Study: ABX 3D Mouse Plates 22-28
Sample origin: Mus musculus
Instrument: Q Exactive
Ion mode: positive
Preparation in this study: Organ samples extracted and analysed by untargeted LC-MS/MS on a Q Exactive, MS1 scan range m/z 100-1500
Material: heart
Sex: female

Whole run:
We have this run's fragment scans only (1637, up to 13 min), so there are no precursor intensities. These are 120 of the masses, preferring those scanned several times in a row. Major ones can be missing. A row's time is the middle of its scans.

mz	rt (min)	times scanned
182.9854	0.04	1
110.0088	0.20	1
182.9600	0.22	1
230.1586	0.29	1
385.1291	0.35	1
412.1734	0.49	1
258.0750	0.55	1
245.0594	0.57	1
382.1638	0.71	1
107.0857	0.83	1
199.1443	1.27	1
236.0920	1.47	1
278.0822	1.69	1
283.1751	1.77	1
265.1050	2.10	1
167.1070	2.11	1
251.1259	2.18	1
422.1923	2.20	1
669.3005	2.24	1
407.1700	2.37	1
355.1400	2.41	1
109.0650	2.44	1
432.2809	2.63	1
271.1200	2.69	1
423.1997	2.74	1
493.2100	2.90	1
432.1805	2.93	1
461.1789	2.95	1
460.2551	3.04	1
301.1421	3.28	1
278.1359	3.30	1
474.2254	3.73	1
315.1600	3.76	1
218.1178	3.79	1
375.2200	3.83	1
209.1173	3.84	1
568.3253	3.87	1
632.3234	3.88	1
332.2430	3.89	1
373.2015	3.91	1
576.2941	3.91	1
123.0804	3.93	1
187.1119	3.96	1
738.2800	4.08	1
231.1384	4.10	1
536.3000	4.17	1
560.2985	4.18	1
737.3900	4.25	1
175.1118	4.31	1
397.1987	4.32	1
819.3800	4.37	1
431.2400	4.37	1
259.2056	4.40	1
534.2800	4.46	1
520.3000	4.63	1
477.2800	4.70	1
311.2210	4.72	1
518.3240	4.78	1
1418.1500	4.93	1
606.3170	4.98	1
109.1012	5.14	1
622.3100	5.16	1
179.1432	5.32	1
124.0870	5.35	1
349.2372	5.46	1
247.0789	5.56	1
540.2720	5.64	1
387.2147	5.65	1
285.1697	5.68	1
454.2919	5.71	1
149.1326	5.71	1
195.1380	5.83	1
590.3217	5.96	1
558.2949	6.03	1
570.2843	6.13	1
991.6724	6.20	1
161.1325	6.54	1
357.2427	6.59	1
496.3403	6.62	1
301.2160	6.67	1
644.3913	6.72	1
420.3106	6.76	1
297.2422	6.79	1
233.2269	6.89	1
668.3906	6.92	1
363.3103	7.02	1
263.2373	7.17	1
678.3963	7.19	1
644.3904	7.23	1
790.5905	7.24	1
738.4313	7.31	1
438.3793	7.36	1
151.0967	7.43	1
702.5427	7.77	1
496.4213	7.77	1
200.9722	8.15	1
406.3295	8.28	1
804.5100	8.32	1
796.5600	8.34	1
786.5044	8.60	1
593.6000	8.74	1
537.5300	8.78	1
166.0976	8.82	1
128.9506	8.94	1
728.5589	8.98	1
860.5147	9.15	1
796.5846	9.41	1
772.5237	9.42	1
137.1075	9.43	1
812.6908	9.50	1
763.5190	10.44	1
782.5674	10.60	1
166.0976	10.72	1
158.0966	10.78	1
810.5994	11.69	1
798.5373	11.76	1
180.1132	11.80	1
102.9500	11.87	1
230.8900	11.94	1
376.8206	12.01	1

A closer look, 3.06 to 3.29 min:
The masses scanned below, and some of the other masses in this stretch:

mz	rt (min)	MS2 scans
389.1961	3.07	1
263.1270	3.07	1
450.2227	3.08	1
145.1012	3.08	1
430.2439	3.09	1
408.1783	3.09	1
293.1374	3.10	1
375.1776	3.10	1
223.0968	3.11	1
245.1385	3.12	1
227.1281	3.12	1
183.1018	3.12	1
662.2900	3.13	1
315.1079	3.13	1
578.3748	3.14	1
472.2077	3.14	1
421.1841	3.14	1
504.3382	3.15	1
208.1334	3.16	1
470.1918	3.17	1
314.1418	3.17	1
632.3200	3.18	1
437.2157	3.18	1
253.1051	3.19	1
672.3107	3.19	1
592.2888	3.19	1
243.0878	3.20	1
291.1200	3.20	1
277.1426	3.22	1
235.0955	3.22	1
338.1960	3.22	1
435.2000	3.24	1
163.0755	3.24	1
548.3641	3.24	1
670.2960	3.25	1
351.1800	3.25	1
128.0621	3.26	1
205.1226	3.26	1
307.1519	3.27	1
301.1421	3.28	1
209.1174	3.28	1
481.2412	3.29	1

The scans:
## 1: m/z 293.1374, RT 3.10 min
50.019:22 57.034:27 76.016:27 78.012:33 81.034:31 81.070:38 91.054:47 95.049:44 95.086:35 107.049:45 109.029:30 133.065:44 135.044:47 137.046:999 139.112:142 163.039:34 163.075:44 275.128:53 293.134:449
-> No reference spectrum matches. Formula candidates: C15H18N4NaO+ 0.09. By mass alone: 139.112 C9H15O+, 137.046 C5H5N4O+.

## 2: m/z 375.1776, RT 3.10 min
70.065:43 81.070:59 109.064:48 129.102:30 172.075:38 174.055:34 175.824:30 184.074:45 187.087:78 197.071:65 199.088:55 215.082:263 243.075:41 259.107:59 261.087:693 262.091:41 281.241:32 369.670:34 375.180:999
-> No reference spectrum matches. No confident formula. By mass alone: 81.070 C6H9+, 70.065 C4H8N+.

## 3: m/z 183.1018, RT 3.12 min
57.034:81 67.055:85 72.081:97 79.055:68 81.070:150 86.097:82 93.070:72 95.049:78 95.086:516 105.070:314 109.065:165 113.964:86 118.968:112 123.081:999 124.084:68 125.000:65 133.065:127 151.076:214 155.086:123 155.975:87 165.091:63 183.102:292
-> Ion formula C10H15O3+; adduct and structure open. (p = 1.00).
Fragment ions:
- 57.034 = C3H5O+
- 67.055 = C5H7+
- 79.055 = C6H7+
- 81.070 = C6H9+
- 93.070 = C7H9+
- 95.049 = C6H7O+
- 95.086 = C7H11+
- 105.070 = C8H9+
- 109.065 = C7H9O+
- 123.081 = C8H11O+
- 133.065 = C9H9O+
- 151.076 = C9H11O2+
- 165.091 = C10H13O2+
- 183.102 = precursor

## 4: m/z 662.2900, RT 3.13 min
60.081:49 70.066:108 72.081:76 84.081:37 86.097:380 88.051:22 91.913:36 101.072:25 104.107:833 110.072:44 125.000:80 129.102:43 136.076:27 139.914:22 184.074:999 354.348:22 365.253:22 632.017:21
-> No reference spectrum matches. No confident formula. By mass alone: 104.107 C5H14NO+, 86.097 C5H12N+, 72.081 C4H10N+, 70.066 C4H8N+.

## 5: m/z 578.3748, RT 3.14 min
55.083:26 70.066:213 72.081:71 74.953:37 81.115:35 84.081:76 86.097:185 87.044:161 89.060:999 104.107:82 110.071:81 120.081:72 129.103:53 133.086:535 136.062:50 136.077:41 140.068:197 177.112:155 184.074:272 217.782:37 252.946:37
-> Ion formula C25H56NO13+; adduct and structure open. (p = 0.96). Class: Organooxygen compounds. This scan alone may not settle the call.
Fragment ions:
- 87.044 = C4H7O2+
- 89.060 = C4H9O2+
- 133.086 = C6H13O3+
- 177.112 = C8H17O4+

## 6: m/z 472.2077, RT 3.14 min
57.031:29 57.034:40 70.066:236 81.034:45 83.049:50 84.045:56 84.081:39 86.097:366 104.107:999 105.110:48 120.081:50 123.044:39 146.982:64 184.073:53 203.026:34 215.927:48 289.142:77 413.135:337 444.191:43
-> A weak lead: PC 12:2, C20H36NO8P, [M+Na]+. Another ion of the same compound would help confirm this. (p = 0.59).
Fragment ions:
- 57.034 = C3H5O+
- 70.066 = C4H8N+
- 81.034 = C5H5O+
- 83.049 = C5H7O+
- 84.045 = C4H6NO+
- 86.097 = C5H12N+
- 104.107 = C5H14NO+
- 120.081 = C8H10N+
- 146.982 = C2H5NaO4P+
- 413.135 = C17H27NaO8P+

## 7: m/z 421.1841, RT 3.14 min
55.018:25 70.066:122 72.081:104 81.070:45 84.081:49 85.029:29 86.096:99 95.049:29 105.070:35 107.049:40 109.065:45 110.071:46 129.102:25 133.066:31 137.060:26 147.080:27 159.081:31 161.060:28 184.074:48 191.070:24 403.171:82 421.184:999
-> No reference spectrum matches. Formula candidates: C18H25N6O6+ 0.18. By mass alone: 110.071 C5H8N3+, 109.065 C7H9O+, 107.049 C7H7O+, 105.070 C8H9+, 95.049 C6H7O+, 86.096 C5H12N+, 85.029 C4H5O2+, 84.081 C5H10N+, 81.070 C6H9+, 72.081 C4H10N+, 70.066 C4H8N+, 55.018 C3H3O+.

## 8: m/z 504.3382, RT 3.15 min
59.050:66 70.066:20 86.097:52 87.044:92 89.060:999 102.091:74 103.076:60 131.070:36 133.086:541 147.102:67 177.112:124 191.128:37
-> Likely formula C22H46O11 ([M+NH4]+, ion C22H50NO11+). (p = 0.99). Class: Organooxygen compounds.
Fragment ions:
- 59.050 = C3H7O+
- 87.044 = C4H7O2+
- 89.060 = C4H9O2+
- 103.076 = C5H11O2+
- 133.086 = C6H13O3+
- 147.102 = C7H15O3+
- 177.112 = C8H17O4+
Chance of each structure for C22H46O11 [M+NH4]+:
- 8% CC(O)COC(C)COCCOCCOCCOCCOCCOCCOCCOCCO (in silico)
- 8% COCCOCCOCCOCCOCCOCCOCCOCCOCCOCCOC
- 3% COCCOCCOCCOCCOCCOCCOCCOCCOCCOCCCO
- 81% not listed

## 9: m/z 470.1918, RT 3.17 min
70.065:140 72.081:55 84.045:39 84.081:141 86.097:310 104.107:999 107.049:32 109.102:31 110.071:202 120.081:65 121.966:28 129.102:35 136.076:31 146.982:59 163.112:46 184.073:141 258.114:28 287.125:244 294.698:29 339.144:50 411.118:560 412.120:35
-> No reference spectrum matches. Formula candidates: C24H28N3O7+ 0.32. Losses from the precursor: C3H9N to 411.118. By mass alone: 120.081 C8H10N+, 110.071 C5H8N3+, 104.107 C5H14NO+, 86.097 C5H12N+, 84.081 C5H10N+, 72.081 C4H10N+, 70.065 C4H8N+.

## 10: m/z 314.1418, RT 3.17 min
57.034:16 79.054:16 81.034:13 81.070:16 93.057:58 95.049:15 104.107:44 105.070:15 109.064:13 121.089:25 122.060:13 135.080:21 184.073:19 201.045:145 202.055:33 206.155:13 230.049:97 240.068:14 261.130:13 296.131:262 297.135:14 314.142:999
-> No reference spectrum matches. Formula candidates: C15H24NO4S+ 0.89. Top candidate: [M+H]+ of C15H23NO4S. Assuming C15H24NO4S+: assigned product ions: 296.131 C15H22NO3S+, 240.068 C11H14NO3S+, 230.049 C9H12NO4S+, 206.155 C13H20NO+, 135.080 C9H11O+, 122.060 C7H8NO+, 109.064 C7H9O+, 105.070 C8H9+, 104.107 C5H14NO+, 95.049 C6H7O+, 81.070 C6H9+, 81.034 C5H5O+, 79.054 C6H7+, 57.034 C3H5O+. Losses from the precursor: H2O to 296.131.

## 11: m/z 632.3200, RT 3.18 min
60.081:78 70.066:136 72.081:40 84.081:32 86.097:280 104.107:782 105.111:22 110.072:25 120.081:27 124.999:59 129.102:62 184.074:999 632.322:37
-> Tentative composition C30H51NO11P+. Another ion of the same compound would help confirm this. (p = 0.54).
Fragment ions:
- 60.081 = C3H10N+
- 70.066 = C4H8N+
- 72.081 = C4H10N+
- 86.097 = C5H12N+
- 104.107 = C5H14NO+
- 124.999 = C2H6O4P+
- 184.074 = C5H15NO4P+
- 632.322 = precursor

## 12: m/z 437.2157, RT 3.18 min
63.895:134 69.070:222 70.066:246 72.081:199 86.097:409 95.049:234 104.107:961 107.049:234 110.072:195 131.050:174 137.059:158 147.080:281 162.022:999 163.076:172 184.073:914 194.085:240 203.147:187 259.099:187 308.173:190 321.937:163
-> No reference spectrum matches. No confident formula. Losses from the precursor: C5H7NO3 to 308.173. By mass alone: 110.072 C5H8N3+, 107.049 C7H7O+, 104.107 C5H14NO+, 95.049 C6H7O+, 86.097 C5H12N+, 72.081 C4H10N+, 70.066 C4H8N+, 69.070 C5H9+.

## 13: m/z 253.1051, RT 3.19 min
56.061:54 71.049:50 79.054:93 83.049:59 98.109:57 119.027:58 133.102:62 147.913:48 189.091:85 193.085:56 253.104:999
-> Tentative composition C11H18NaO5+. This scan alone may not settle the call. (p = 0.86).
Fragment ions:
- 71.049 = C4H7O+
- 79.054 = C6H7+
- 83.049 = C5H7O+
- 133.102 = C10H13+
- 193.085 = C9H14NaO3+
- 253.104 = precursor

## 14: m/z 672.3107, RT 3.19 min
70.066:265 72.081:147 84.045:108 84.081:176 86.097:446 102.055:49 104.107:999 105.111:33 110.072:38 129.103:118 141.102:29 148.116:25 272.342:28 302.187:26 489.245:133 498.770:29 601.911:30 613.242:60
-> Tentative composition C30H52NNaO12P+. Another ion of the same compound would help confirm this. (p = 0.67).
Fragment ions:
- 70.066 = C4H8N+
- 72.081 = C4H10N+
- 84.045 = C4H6NO+
- 84.081 = C5H10N+
- 86.097 = C5H12N+
- 102.055 = C4H8NO2+
- 104.107 = C5H14NO+
- 613.242 = C27H43NaO12P+

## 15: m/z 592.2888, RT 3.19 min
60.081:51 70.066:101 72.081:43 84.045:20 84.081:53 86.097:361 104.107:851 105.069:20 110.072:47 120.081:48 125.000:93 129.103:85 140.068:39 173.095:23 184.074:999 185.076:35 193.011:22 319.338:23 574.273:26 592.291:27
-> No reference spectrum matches. No confident formula. By mass alone: 129.103 C6H13N2O+, 104.107 C5H14NO+, 86.097 C5H12N+, 84.081 C5H10N+, 70.066 C4H8N+, 60.081 C3H10N+.

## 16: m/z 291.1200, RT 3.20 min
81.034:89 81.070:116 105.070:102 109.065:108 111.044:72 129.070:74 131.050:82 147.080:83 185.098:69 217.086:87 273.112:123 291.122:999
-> Tentative composition C14H20NaO5+. This scan alone may not settle the call. (p = 0.69).
Fragment ions:
- 81.034 = C5H5O+
- 81.070 = C6H9+
- 105.070 = C8H9+
- 109.065 = C7H9O+
- 111.044 = C6H7O2+
- 129.070 = C10H9+
- 131.050 = C9H7O+
- 147.080 = C10H11O+
- 217.086 = C13H13O3+
- 291.122 = precursor

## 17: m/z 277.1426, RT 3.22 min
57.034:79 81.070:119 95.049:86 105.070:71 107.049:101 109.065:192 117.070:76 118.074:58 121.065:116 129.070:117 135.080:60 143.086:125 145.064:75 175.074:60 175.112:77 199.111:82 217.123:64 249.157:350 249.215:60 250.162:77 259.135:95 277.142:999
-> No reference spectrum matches. No confident formula. By mass alone: 143.086 C11H11+, 129.070 C10H9+, 121.065 C8H9O+, 117.070 C9H9+, 109.065 C7H9O+, 107.049 C7H7O+, 105.070 C8H9+, 95.049 C6H7O+, 81.070 C6H9+, 57.034 C3H5O+.

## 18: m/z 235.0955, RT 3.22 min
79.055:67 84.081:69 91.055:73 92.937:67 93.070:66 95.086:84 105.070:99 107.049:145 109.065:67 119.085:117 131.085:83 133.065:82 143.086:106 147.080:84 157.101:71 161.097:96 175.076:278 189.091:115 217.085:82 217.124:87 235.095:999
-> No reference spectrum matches. No confident formula. Losses from the precursor: H2O to 217.085, CH2O2 to 189.091, C2H4O2 to 175.076. By mass alone: 157.101 C12H13+, 143.086 C11H11+, 131.085 C10H11+, 119.085 C9H11+, 109.065 C7H9O+, 105.070 C8H9+, 95.086 C7H11+, 93.070 C7H9+, 91.055 C7H7+, 84.081 C5H10N+, 79.055 C6H7+.

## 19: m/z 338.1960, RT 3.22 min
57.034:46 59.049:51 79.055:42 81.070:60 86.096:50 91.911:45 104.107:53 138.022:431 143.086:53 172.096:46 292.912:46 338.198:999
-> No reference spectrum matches. No confident formula. By mass alone: 143.086 C11H11+, 104.107 C5H14NO+, 86.096 C5H12N+, 81.070 C6H9+, 79.055 C6H7+, 59.049 C3H7O+, 57.034 C3H5O+.

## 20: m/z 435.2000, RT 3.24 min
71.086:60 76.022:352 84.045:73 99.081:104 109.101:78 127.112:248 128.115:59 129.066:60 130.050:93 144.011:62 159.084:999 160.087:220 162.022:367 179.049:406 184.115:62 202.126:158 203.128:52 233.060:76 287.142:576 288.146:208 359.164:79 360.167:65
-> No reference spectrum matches. No confident formula. By mass alone: 130.050 C5H8NO3+, 129.066 C5H9N2O2+, 127.112 C8H15O+, 109.101 C8H13+, 99.081 C6H11O+, 84.045 C4H6NO+, 71.086 C5H11+.

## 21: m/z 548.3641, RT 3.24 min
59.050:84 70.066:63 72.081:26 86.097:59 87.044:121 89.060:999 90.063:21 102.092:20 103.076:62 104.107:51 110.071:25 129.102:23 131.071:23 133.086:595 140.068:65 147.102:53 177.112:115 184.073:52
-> Likely formula C24H50O12 ([M+NH4]+, ion C24H54NO12+). (p = 0.90). Class: Organooxygen compounds.
Fragment ions:
- 59.050 = C3H7O+
- 87.044 = C4H7O2+
- 89.060 = C4H9O2+
- 103.076 = C5H11O2+
- 133.086 = C6H13O3+
- 147.102 = C7H15O3+
- 177.112 = C8H17O4+
Chance of each structure for C24H50O12 [M+NH4]+:
- 13% CCOCCOCCOCCOCCOCCOCCOCCOCCOCCOCCOCCO (in silico)
- 87% not listed

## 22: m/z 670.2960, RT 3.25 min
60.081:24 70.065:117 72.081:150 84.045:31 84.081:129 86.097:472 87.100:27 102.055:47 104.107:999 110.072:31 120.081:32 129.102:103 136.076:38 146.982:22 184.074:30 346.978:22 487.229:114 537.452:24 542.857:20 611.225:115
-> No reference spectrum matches. No confident formula. Losses from the precursor: C3H9N to 611.225. By mass alone: 104.107 C5H14NO+, 86.097 C5H12N+, 84.081 C5H10N+, 72.081 C4H10N+, 70.065 C4H8N+.

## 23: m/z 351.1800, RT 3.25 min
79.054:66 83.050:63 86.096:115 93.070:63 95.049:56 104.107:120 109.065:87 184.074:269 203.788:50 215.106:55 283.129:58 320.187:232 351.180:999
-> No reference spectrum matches. No confident formula. By mass alone: 109.065 C7H9O+, 104.107 C5H14NO+, 93.070 C7H9+, 86.096 C5H12N+, 83.050 C5H7O+, 79.054 C6H7+.

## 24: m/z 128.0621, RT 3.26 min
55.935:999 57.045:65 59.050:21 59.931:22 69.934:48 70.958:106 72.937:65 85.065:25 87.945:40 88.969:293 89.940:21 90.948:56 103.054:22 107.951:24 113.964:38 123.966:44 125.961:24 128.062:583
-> Reads as inorganic or metal-containing ion. (p = 0.80)

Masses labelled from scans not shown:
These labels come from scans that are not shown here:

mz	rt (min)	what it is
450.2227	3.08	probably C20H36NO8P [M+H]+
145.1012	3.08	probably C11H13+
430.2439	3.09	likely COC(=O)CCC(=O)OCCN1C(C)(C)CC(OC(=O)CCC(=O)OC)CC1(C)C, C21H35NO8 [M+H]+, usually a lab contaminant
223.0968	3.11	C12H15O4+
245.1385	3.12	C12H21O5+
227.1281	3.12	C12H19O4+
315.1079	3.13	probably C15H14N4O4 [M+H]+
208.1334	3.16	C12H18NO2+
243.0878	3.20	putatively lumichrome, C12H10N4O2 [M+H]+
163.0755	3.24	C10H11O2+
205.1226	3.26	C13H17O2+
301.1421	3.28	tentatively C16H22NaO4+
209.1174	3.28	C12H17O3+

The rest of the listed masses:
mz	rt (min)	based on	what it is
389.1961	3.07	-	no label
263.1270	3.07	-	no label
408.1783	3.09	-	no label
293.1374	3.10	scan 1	no label
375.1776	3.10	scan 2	no label
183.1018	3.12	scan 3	C10H15O3+
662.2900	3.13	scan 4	no label
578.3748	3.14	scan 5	probably C25H56NO13+
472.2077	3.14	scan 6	tentatively PC 12:2, C20H36NO8P [M+Na]+
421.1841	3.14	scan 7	no label
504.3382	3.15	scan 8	probably C22H46O11 [M+NH4]+
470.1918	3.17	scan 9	no label
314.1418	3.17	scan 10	no label
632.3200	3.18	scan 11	tentatively C30H51NO11P+
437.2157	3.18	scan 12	no label
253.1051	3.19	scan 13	tentatively C11H18NaO5+
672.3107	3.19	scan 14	tentatively C30H52NNaO12P+
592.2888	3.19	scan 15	no label
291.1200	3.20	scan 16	tentatively C14H20NaO5+
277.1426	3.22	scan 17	no label
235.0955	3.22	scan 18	no label
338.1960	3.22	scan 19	no label
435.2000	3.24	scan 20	no label
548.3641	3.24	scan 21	probably C24H50O12 [M+NH4]+
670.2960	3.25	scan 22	no label
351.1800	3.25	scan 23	no label
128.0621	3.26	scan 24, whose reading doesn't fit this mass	no label
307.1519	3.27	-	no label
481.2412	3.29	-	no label